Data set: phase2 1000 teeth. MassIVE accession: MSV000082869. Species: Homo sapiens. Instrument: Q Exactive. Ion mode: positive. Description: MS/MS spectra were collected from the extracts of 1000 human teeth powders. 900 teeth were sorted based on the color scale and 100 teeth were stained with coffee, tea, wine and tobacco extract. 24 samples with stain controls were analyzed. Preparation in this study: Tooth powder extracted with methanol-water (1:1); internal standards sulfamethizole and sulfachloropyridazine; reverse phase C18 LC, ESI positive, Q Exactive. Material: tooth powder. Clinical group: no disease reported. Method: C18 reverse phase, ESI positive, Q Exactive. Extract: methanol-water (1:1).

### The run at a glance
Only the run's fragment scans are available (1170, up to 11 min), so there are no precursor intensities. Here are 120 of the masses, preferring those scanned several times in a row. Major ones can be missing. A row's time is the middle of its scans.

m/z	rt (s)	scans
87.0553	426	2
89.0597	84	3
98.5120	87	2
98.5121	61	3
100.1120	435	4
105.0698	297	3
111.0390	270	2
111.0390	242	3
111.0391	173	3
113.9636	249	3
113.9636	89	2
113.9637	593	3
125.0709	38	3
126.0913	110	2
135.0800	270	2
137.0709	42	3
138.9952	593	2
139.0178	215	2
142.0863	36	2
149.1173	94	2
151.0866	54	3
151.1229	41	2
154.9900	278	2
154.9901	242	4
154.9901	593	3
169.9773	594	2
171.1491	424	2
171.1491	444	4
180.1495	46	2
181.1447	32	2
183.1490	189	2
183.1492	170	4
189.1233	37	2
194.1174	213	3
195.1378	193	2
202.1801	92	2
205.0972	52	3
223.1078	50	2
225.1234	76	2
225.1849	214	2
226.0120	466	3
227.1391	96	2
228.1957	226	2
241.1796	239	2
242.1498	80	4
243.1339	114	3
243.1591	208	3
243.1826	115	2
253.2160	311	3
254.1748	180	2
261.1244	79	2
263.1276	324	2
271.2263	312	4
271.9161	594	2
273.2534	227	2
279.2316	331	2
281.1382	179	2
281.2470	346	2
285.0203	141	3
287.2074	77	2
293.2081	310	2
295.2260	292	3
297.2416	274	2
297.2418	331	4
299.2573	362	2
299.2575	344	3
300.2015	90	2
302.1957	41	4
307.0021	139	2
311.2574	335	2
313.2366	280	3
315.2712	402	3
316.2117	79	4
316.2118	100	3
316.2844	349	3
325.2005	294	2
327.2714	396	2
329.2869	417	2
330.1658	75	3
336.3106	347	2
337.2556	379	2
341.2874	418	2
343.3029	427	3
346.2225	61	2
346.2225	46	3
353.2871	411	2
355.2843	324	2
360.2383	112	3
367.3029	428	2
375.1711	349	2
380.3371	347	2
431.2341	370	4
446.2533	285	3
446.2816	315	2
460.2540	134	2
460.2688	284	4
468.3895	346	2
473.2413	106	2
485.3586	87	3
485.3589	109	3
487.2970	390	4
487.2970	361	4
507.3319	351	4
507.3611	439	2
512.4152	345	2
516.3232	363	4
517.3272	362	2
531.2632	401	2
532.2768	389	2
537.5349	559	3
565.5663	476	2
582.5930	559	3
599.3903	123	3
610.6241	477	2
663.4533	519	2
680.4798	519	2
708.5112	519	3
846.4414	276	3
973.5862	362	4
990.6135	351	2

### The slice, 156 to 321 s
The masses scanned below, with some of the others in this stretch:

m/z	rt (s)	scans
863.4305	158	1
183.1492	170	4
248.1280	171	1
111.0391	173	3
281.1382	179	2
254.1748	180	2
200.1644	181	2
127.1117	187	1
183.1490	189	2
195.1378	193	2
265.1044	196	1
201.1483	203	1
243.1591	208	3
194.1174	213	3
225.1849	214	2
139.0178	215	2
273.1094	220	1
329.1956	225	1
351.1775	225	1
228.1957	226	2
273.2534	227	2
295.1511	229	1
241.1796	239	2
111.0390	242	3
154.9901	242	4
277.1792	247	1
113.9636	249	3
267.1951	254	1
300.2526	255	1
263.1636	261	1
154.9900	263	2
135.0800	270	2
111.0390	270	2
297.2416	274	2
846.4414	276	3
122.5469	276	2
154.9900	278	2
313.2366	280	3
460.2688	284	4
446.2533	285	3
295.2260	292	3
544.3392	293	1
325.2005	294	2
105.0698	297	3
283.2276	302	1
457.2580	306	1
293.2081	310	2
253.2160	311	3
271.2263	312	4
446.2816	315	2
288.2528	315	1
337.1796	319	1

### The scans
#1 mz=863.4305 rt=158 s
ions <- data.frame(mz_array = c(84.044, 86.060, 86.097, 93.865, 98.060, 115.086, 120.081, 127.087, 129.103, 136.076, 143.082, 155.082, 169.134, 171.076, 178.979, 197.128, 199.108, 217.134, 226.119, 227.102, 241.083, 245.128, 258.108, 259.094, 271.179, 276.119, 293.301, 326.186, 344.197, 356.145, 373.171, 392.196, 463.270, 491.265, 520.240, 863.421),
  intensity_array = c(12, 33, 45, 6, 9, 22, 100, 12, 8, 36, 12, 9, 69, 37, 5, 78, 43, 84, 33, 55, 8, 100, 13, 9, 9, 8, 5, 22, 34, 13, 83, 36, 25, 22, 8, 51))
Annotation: Small ions: 171.076 C7H11N2O3+, 169.134 C9H17N2O+, 155.082 C7H11N2O2+, 143.082 C6H11N2O2+, 136.076 C8H10NO+, 129.103 C6H13N2O+, 127.087 C6H11N2O+, 120.081 C8H10N+, 115.086 C5H11N2O+, 98.060 C5H8NO+, 86.097 C5H12N+, 86.060 C4H8NO+, 84.044 C4H6NO+.

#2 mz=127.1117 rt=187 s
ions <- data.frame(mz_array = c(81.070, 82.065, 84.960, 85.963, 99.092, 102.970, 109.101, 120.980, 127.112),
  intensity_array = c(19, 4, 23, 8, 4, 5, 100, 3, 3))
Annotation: The ion is C8H15O+. (p = 0.99).
Assigned peaks: 127.112: C8H15O+ (precursor); 109.101: C8H13+ (H2O lost); 81.070: C6H9+ (C2H6O lost)

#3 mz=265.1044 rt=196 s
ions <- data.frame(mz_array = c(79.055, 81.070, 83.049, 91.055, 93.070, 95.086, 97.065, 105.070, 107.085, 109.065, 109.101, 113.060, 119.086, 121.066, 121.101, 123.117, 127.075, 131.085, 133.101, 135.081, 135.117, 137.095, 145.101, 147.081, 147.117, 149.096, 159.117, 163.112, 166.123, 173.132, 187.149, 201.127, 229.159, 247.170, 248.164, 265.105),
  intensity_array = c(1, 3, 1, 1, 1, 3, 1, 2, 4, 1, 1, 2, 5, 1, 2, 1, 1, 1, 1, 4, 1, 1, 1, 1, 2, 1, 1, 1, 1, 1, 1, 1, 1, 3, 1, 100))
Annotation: C12H18NaO5+; most likely C12H18O5 as [M+Na]+. No structure assigned. (p = 0.91).
Assigned peaks: 265.105: C12H18NaO5+ (precursor); 163.112: C11H15O+ (CH3NaO4 lost); 149.096: C10H13O+ (C2H5NaO4 lost); 147.117: C11H15+ (CH3NaO5 lost); 147.081: C10H11O+; 145.101: C11H13+; 137.095: C9H13O+ (C3H5NaO4 lost); 135.117: C10H15+ (C2H3NaO5 lost); 135.081: C9H11O+ (C3H7NaO4 lost); 133.101: C10H13+ (C2H5NaO5 lost); 131.085: C10H11+; 127.075: C7H11O2+ (C5H7NaO3 lost); 123.117: C9H15+ (C3H3NaO5 lost); 121.101: C9H13+ (C3H5NaO5 lost); 121.066: C8H9O+ (C4H9NaO4 lost); 119.086: C9H11+ (C3H7NaO5 lost); 113.060: C6H9O2+ (C6H9NaO3 lost); 109.101: C8H13+ (C4H5NaO5 lost); 109.065: C7H9O+ (C5H9NaO4 lost); 107.085: C8H11+ (C4H7NaO5 lost); 105.070: C8H9+ (C4H9NaO5 lost); 97.065: C6H9O+ (C6H9NaO4 lost); 95.086: C7H11+ (C5H7NaO5 lost); 93.070: C7H9+ (C5H9NaO5 lost); 91.055: C7H7+ (C5H11NaO5 lost); 83.049: C5H7O+ (C7H11NaO4 lost); 81.070: C6H9+ (C6H9NaO5 lost); 79.055: C6H7+ (C6H11NaO5 lost)

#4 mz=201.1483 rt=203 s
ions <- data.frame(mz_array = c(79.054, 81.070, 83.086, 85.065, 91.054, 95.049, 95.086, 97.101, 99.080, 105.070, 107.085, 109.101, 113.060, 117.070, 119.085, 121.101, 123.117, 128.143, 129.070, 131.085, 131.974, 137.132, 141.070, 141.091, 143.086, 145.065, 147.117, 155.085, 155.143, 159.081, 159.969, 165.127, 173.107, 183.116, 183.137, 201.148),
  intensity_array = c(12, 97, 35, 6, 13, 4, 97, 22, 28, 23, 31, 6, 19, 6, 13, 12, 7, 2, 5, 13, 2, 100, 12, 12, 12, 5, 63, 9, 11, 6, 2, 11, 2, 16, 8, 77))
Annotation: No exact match. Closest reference: Brassylic acid, O=C(O)CCCCCCCCCCCC(=O)O ([M+H-H2O]+ 227.1642), shifted by -26.0157 (-C2H2). Ion formula C11H21O3+. The link is tentative.
Assigned peaks: 201.148: C11H21O3+ (precursor); 183.137: C11H19O2+ (H2O lost); 165.127: C11H17O+ (2 H2O lost); 155.143: C10H19O+ (CH2O2 lost); 147.117: C11H15+ (3 H2O lost); 137.132: C10H17+ (CH2O2 + H2O lost); 131.085: C10H11+; 123.117: C9H15+ (C2H6O3 lost); 121.101: C9H13+; 119.085: C9H11+; 117.070: C9H9+; 109.101: C8H13+ (C3H8O3 lost); 107.085: C8H11+; 105.070: C8H9+; 99.080: C6H11O+ (C5H10O2 lost); 97.101: C7H13+ (C4H8O3 lost); 95.086: C7H11+ (C4H10O3 lost); 91.054: C7H7+; 85.065: C5H9O+ (C6H12O2 lost); 83.086: C6H11+ (C5H10O3 lost); 81.070: C6H9+ (C5H12O3 lost); 79.054: C6H7+

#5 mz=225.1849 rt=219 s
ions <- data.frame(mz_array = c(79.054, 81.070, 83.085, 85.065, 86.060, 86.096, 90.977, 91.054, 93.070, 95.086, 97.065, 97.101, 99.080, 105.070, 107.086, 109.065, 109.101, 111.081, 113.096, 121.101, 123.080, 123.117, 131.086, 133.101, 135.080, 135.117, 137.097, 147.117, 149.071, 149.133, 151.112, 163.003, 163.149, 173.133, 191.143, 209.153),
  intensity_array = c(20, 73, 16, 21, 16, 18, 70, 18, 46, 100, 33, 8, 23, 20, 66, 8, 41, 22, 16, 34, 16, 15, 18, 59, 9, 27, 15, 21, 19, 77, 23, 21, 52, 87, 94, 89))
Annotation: Small ions: 163.149 C12H19+, 151.112 C10H15O+, 149.133 C11H17+, 137.097 C9H13O+, 135.117 C10H15+, 123.117 C9H15+, 123.080 C8H11O+, 121.101 C9H13+, 111.081 C7H11O+, 109.101 C8H13+, 109.065 C7H9O+, 107.086 C8H11+, 99.080 C6H11O+, 97.101 C7H13+, 97.065 C6H9O+, 95.086 C7H11+, 93.070 C7H9+, 85.065 C5H9O+, 83.085 C6H11+, 81.070 C6H9+, 79.054 C6H7+.

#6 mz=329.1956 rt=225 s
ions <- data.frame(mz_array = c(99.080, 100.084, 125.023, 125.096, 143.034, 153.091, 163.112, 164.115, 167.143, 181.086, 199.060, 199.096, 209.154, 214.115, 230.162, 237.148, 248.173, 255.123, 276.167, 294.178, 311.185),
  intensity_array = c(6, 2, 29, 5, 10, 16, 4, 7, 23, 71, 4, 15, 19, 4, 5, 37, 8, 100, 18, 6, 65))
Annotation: The ion is C17H29O6+. (p = 0.98).
Assigned peaks: 311.185: C17H27O5+ (H2O lost); 255.123: C13H19O5+ (C4H10O lost); 237.148: C14H21O3+ (C3H8O3 lost); 209.154: C13H21O2+ (C4H8O4 lost); 199.096: C10H15O4+ (C7H14O2 lost); 181.086: C10H13O3+ (C7H16O3 lost); 167.143: C11H19O+ (C6H10O5 lost); 153.091: C9H13O2+ (C8H16O4 lost); 143.034: C6H7O4+ (C11H22O2 lost); 125.096: C8H13O+; 125.023: C6H5O3+; 99.080: C6H11O+

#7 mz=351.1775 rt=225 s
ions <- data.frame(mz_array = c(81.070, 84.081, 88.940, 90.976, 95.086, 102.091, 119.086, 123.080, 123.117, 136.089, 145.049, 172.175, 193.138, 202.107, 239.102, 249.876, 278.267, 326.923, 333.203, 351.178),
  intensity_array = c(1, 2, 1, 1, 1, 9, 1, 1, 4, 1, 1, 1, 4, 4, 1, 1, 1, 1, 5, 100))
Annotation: Small ions: 123.117 C9H15+, 119.086 C9H11+, 102.091 C5H12NO+, 95.086 C7H11+, 84.081 C5H10N+, 81.070 C6H9+.

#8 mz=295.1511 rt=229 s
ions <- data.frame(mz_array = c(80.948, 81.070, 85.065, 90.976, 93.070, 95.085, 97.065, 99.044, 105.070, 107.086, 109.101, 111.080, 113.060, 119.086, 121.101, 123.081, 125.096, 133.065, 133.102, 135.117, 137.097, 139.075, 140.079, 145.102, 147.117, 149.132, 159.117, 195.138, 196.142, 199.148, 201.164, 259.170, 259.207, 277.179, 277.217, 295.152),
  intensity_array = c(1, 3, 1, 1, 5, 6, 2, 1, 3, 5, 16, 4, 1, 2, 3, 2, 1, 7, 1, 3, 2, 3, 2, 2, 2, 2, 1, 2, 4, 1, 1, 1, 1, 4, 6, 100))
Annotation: The ion is C14H24NaO5+. Another ion of the same compound would help confirm this. (p = 0.96).
Assigned peaks: 295.152: C14H24NaO5+ (precursor); 195.138: C12H19O2+ (C2H5NaO3 lost); 159.117: C12H15+; 149.132: C11H17+ (C3H7NaO5 lost); 147.117: C11H15+; 145.102: C11H13+; 139.075: C8H11O2+ (C6H13NaO3 lost); 137.097: C9H13O+ (C5H11NaO4 lost); 135.117: C10H15+ (C4H9NaO5 lost); 133.102: C10H13+; 133.065: C9H9O+; 125.096: C8H13O+ (C6H11NaO4 lost); 123.081: C8H11O+ (C6H13NaO4 lost); 121.101: C9H13+ (C5H11NaO5 lost); 119.086: C9H11+; 113.060: C6H9O2+ (C8H15NaO3 lost); 111.080: C7H11O+ (C7H13NaO4 lost); 109.101: C8H13+ (C6H11NaO5 lost); 107.086: C8H11+ (C6H13NaO5 lost); 105.070: C8H9+; 99.044: C5H7O2+ (C9H17NaO3 lost); 97.065: C6H9O+ (C8H15NaO4 lost); 95.085: C7H11+; 93.070: C7H9+; 85.065: C5H9O+; 81.070: C6H9+

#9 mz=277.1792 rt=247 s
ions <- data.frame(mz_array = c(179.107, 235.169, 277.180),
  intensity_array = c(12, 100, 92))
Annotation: C17H25O3+; most likely C17H24O3 as [M+H]+. No structure assigned. (p = 0.74).
Candidates for C17H24O3 [M+H]+, with the chance of each: 9% (3,6-ditert-butyl-2-formylphenyl) acetate, CC(=O)Oc1c(C(C)(C)C)ccc(C(C)(C)C)c1C=O; 4% (2,6-ditert-butyl-4-formylphenyl) acetate, CC(=O)Oc1c(C(C)(C)C)cc(C=O)cc1C(C)(C)C; 3% CC(=O)OC=C1C=C(C(C)(C)C)C(=O)C(C(C)(C)C)=C1; 84% none of these
Assigned peaks: 277.180: C17H25O3+ (precursor); 235.169: C15H23O2+ (C2H2O lost); 179.107: C11H15O2+ (C6H10O lost)

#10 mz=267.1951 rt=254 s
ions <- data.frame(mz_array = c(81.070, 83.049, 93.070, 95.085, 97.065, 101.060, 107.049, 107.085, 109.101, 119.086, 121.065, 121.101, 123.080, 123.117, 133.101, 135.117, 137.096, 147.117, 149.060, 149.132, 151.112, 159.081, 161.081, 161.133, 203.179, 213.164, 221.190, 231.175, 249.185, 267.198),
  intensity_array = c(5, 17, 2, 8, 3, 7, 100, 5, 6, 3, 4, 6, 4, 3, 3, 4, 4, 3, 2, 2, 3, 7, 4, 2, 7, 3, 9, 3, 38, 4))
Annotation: The ion is C16H27O3+. (p = 0.98).
Assigned peaks: 267.198: C16H27O3+ (precursor); 249.185: C16H25O2+ (H2O lost); 221.190: C15H25O+ (CH2O2 lost); 203.179: C15H23+ (CH2O2 + H2O lost); 121.101: C9H13+ (C7H14O3 lost); 109.101: C8H13+ (C8H14O3 lost); 107.085: C8H11+ (C8H16O3 lost); 107.049: C7H7O+ (C9H20O2 lost); 101.060: C5H9O2+ (C11H18O lost); 95.085: C7H11+ (C9H16O3 lost); 83.049: C5H7O+ (C11H20O2 lost); 81.070: C6H9+ (C10H18O3 lost)

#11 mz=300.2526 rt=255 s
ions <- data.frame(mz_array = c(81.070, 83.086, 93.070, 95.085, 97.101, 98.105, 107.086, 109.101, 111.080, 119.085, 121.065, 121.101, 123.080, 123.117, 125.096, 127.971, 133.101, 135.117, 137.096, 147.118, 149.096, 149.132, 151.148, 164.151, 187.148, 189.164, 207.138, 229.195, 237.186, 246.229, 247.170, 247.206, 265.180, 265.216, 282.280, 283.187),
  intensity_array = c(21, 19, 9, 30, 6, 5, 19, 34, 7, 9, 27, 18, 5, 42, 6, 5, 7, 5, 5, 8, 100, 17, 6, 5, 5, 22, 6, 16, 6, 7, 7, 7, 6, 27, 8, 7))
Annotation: C17H34NO3+; most likely C17H30O3 as [M+NH4]+. No structure assigned. (p = 0.83).
Assigned peaks: 265.216: C17H29O2+ (H2O + NH3 lost); 247.206: C17H27O+ (2 H2O + NH3 lost); 237.186: C15H25O2+; 229.195: C17H25+; 189.164: C14H21+; 187.148: C14H19+; 151.148: C11H19+ (C6H15NO3 lost); 149.132: C11H17+; 149.096: C10H13O+; 147.118: C11H15+; 137.096: C9H13O+; 135.117: C10H15+; 133.101: C10H13+; 125.096: C8H13O+ (C9H21NO2 lost); 123.117: C9H15+ (C8H19NO3 lost); 123.080: C8H11O+; 121.101: C9H13+; 121.065: C8H9O+; 119.085: C9H11+; 111.080: C7H11O+ (C10H23NO2 lost); 109.101: C8H13+ (C9H21NO3 lost); 107.086: C8H11+; 97.101: C7H13+; 95.085: C7H11+; 93.070: C7H9+; 83.086: C6H11+; 81.070: C6H9+

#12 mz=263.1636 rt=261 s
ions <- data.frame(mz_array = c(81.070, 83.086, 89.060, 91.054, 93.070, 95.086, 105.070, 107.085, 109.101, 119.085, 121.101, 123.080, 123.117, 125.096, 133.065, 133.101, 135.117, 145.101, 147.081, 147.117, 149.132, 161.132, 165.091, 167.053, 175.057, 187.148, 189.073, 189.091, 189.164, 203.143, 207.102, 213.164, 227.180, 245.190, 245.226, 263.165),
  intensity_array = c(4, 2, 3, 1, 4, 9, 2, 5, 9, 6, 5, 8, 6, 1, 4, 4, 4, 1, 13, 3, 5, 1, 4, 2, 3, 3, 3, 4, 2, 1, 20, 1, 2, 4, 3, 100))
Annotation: C16H23O3+; most likely C16H22O3 as [M+H]+. No structure assigned. (p = 0.76).
Assigned peaks: 263.165: C16H23O3+ (precursor); 207.102: C12H15O3+ (C4H8 lost); 203.143: C14H19O+ (C2H4O2 lost); 189.164: C14H21+ (C2H2O3 lost); 189.091: C12H13O2+ (C4H10O lost); 187.148: C14H19+ (C2H4O3 lost); 165.091: C10H13O2+ (C6H10O lost); 161.132: C12H17+ (C4H6O3 lost); 149.132: C11H17+ (C5H6O3 lost); 147.117: C11H15+ (C5H8O3 lost); 147.081: C10H11O+ (C6H12O2 lost); 145.101: C11H13+ (C5H10O3 lost); 135.117: C10H15+ (C6H8O3 lost); 133.101: C10H13+ (C6H10O3 lost); 133.065: C9H9O+ (C7H14O2 lost); 125.096: C8H13O+ (C8H10O2 lost); 123.117: C9H15+ (C7H8O3 lost); 123.080: C8H11O+ (C8H12O2 lost); 121.101: C9H13+ (C7H10O3 lost); 119.085: C9H11+ (C7H12O3 lost); 109.101: C8H13+ (C8H10O3 lost); 107.085: C8H11+ (C8H12O3 lost); 105.070: C8H9+ (C8H14O3 lost); 95.086: C7H11+ (C9H12O3 lost); 93.070: C7H9+ (C9H14O3 lost); 91.054: C7H7+ (C9H16O3 lost); 83.086: C6H11+ (C10H12O3 lost); 81.070: C6H9+ (C10H14O3 lost)

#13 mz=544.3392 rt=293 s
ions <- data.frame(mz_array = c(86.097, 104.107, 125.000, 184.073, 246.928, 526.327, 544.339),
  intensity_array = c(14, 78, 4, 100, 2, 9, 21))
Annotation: Level 3: LPC 20:4 | C28H50NO7P | [M+H]+.
Assigned peaks: 544.339: C28H51NO7P+ (precursor); 526.327: C28H49NO6P+ (H2O lost); 184.073: C5H15NO4P+; 125.000: C2H6O4P+; 104.107: C5H14NO+; 86.097: C5H12N+

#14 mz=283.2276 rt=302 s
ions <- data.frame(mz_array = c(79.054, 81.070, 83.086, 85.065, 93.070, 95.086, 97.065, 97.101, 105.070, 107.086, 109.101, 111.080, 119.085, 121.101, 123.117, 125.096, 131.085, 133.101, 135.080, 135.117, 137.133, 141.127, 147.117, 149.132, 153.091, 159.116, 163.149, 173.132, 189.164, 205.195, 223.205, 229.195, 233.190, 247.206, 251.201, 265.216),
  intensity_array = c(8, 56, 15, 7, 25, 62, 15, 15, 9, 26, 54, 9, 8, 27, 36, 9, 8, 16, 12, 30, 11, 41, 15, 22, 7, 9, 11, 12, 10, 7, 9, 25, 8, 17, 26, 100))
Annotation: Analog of FA 18:2;O; mass difference -14.0157, -CH2. Likely C17H30O3, observed as [M+H]+. The scaffold is a hypothesis.
Assigned peaks: 265.216: C17H29O2+ (H2O lost); 247.206: C17H27O+ (2 H2O lost); 229.195: C17H25+ (3 H2O lost); 163.149: C12H19+ (C5H12O3 lost); 149.132: C11H17+ (C6H14O3 lost); 147.117: C11H15+; 137.133: C10H17+ (C7H14O3 lost); 135.117: C10H15+ (C7H16O3 lost); 133.101: C10H13+; 131.085: C10H11+; 125.096: C8H13O+ (C9H18O2 lost); 123.117: C9H15+ (C8H16O3 lost); 121.101: C9H13+ (C8H18O3 lost); 119.085: C9H11+; 111.080: C7H11O+ (C10H20O2 lost); 109.101: C8H13+ (C9H18O3 lost); 107.086: C8H11+ (C9H20O3 lost); 105.070: C8H9+; 97.101: C7H13+ (C10H18O3 lost); 97.065: C6H9O+ (C11H22O2 lost); 95.086: C7H11+ (C10H20O3 lost); 93.070: C7H9+ (C10H22O3 lost); 85.065: C5H9O+ (C12H22O2 lost); 83.086: C6H11+; 81.070: C6H9+; 79.054: C6H7+

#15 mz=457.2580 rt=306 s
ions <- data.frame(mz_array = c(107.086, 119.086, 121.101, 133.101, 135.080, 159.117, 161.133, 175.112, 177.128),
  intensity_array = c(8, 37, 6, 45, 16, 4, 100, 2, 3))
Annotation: Ion formula probably C27H37O6+. Another ion of the same compound would help confirm this. (p = 0.71).
Assigned peaks: 161.133: C12H17+; 159.117: C12H15+; 135.080: C9H11O+; 133.101: C10H13+; 121.101: C9H13+; 119.086: C9H11+; 107.086: C8H11+

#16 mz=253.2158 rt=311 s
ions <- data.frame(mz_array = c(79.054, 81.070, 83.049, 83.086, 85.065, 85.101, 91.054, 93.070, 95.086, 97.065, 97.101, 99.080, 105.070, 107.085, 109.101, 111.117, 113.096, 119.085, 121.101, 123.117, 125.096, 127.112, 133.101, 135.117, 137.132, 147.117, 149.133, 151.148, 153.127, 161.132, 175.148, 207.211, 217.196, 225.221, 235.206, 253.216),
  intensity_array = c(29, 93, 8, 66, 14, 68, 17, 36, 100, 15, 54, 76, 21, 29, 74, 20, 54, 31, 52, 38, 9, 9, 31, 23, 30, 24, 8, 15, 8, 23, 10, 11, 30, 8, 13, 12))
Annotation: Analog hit: FA 20:2 | [M+H]+ | delta -56.0626 | -C4H8. That gives C16H28O2 ([M+H]+). Suggests C4H8 fewer (shorter chain). The formula is firmer than the structure.
Assigned peaks: 253.216: C16H29O2+ (precursor); 235.206: C16H27O+ (H2O lost); 217.196: C16H25+ (2 H2O lost); 175.148: C13H19+; 151.148: C11H19+ (C5H10O2 lost); 149.133: C11H17+ (C5H12O2 lost); 137.132: C10H17+ (C6H12O2 lost); 135.117: C10H15+ (C6H14O2 lost); 133.101: C10H13+; 123.117: C9H15+ (C7H14O2 lost); 121.101: C9H13+ (C7H16O2 lost); 119.085: C9H11+; 111.117: C8H15+ (C8H14O2 lost); 109.101: C8H13+ (C8H16O2 lost); 107.085: C8H11+ (C8H18O2 lost); 105.070: C8H9+; 99.080: C6H11O+ (C10H18O lost); 97.101: C7H13+ (C9H16O2 lost); 97.065: C6H9O+ (C10H20O lost); 95.086: C7H11+ (C9H18O2 lost); 93.070: C7H9+ (C9H20O2 lost); 91.054: C7H7+; 85.101: C6H13+ (C10H16O2 lost); 85.065: C5H9O+ (C11H20O lost); 83.086: C6H11+ (C10H18O2 lost); 83.049: C5H7O+ (C11H22O lost); 81.070: C6H9+ (C10H20O2 lost); 79.054: C6H7+ (C10H22O2 lost)

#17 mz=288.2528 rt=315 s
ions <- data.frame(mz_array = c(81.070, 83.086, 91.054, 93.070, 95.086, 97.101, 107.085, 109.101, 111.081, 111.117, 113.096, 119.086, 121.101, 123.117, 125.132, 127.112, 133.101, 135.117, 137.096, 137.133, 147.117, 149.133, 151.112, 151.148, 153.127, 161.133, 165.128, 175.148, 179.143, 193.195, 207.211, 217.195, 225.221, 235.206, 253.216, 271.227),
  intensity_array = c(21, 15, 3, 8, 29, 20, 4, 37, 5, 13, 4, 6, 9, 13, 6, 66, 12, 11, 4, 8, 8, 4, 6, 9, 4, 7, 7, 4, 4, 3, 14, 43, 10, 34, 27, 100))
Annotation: C16H34NO3+; most likely C16H30O3 as [M+NH4]+. No structure assigned. (p = 0.92).
Assigned peaks: 271.227: C16H31O3+ (NH3 lost); 253.216: C16H29O2+ (H2O + NH3 lost); 235.206: C16H27O+ (2 H2O + NH3 lost); 225.221: C15H29O+ (CH5NO2 lost); 217.195: C16H25+; 207.211: C15H27+; 151.148: C11H19+; 151.112: C10H15O+; 147.117: C11H15+; 137.133: C10H17+; 135.117: C10H15+; 133.101: C10H13+; 127.112: C8H15O+ (C8H19NO2 lost); 125.132: C9H17+ (C7H17NO3 lost); 123.117: C9H15+; 121.101: C9H13+; 119.086: C9H11+; 111.117: C8H15+ (C8H19NO3 lost); 111.081: C7H11O+; 109.101: C8H13+; 107.085: C8H11+; 97.101: C7H13+ (C9H21NO3 lost); 95.086: C7H11+; 93.070: C7H9+; 83.086: C6H11+; 81.070: C6H9+

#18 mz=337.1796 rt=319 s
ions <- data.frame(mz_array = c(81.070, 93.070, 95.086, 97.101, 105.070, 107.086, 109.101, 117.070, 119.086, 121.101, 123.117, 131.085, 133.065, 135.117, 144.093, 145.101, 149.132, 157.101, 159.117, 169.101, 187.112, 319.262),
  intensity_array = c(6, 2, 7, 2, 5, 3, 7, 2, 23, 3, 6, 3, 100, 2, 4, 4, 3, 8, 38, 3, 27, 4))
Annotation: Ion formula probably C22H25O3+. (p = 0.69).
Assigned peaks: 187.112: C13H15O+ (C9H10O2 lost); 159.117: C12H15+ (C10H10O3 lost); 157.101: C12H13+ (C10H12O3 lost); 145.101: C11H13+ (C11H12O3 lost); 133.065: C9H9O+; 123.117: C9H15+; 119.086: C9H11+; 109.101: C8H13+; 105.070: C8H9+; 95.086: C7H11+; 81.070: C6H9+

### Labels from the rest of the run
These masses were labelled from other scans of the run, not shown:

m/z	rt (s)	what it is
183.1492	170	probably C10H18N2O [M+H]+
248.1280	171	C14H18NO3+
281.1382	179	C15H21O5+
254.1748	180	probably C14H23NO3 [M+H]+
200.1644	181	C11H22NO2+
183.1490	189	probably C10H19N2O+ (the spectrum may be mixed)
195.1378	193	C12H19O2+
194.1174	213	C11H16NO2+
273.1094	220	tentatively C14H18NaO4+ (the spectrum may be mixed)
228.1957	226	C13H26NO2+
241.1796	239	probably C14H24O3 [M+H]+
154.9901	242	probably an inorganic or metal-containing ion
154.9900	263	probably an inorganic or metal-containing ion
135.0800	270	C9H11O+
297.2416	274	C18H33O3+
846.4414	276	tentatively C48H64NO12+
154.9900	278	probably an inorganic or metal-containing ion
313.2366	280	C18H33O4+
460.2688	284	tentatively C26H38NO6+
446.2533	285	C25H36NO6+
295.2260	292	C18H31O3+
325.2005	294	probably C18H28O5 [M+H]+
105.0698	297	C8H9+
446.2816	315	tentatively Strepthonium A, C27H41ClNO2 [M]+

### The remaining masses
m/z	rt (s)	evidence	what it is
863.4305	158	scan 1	unassigned
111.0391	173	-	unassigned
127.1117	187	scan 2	C8H15O+
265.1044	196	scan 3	probably C12H18O5 [M+Na]+
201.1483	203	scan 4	C11H21O3+
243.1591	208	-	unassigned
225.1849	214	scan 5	unassigned
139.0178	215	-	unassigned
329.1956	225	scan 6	C17H29O6+
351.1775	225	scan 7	unassigned
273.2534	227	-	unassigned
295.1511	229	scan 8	probably C14H24NaO5+
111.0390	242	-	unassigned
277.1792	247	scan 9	probably C17H24O3 [M+H]+
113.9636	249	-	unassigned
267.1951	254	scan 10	C16H27O3+
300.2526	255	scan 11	probably C17H30O3 [M+NH4]+
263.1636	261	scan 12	probably C16H22O3 [M+H]+
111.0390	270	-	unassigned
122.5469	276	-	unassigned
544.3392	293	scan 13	LPC 20:4, C28H50NO7P [M+H]+
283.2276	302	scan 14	probably C17H30O3 [M+H]+
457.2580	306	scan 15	tentatively C27H37O6+
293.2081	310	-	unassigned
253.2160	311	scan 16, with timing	probably [M+H-H2O]+ of the molecule that gives 288.2528 (C16H30O3)
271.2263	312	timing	probably [M+H]+ of the molecule that gives 288.2528 (C16H30O3)
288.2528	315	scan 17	probably C16H30O3 [M+NH4]+
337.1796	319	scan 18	tentatively C22H25O3+

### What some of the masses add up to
- At 315 s, 3 masses probably come from one molecule, C16H30O3: 288.2528 [M+NH4]+, 271.2263 [M+H]+ and 253.2160 [M+H-H2O]+.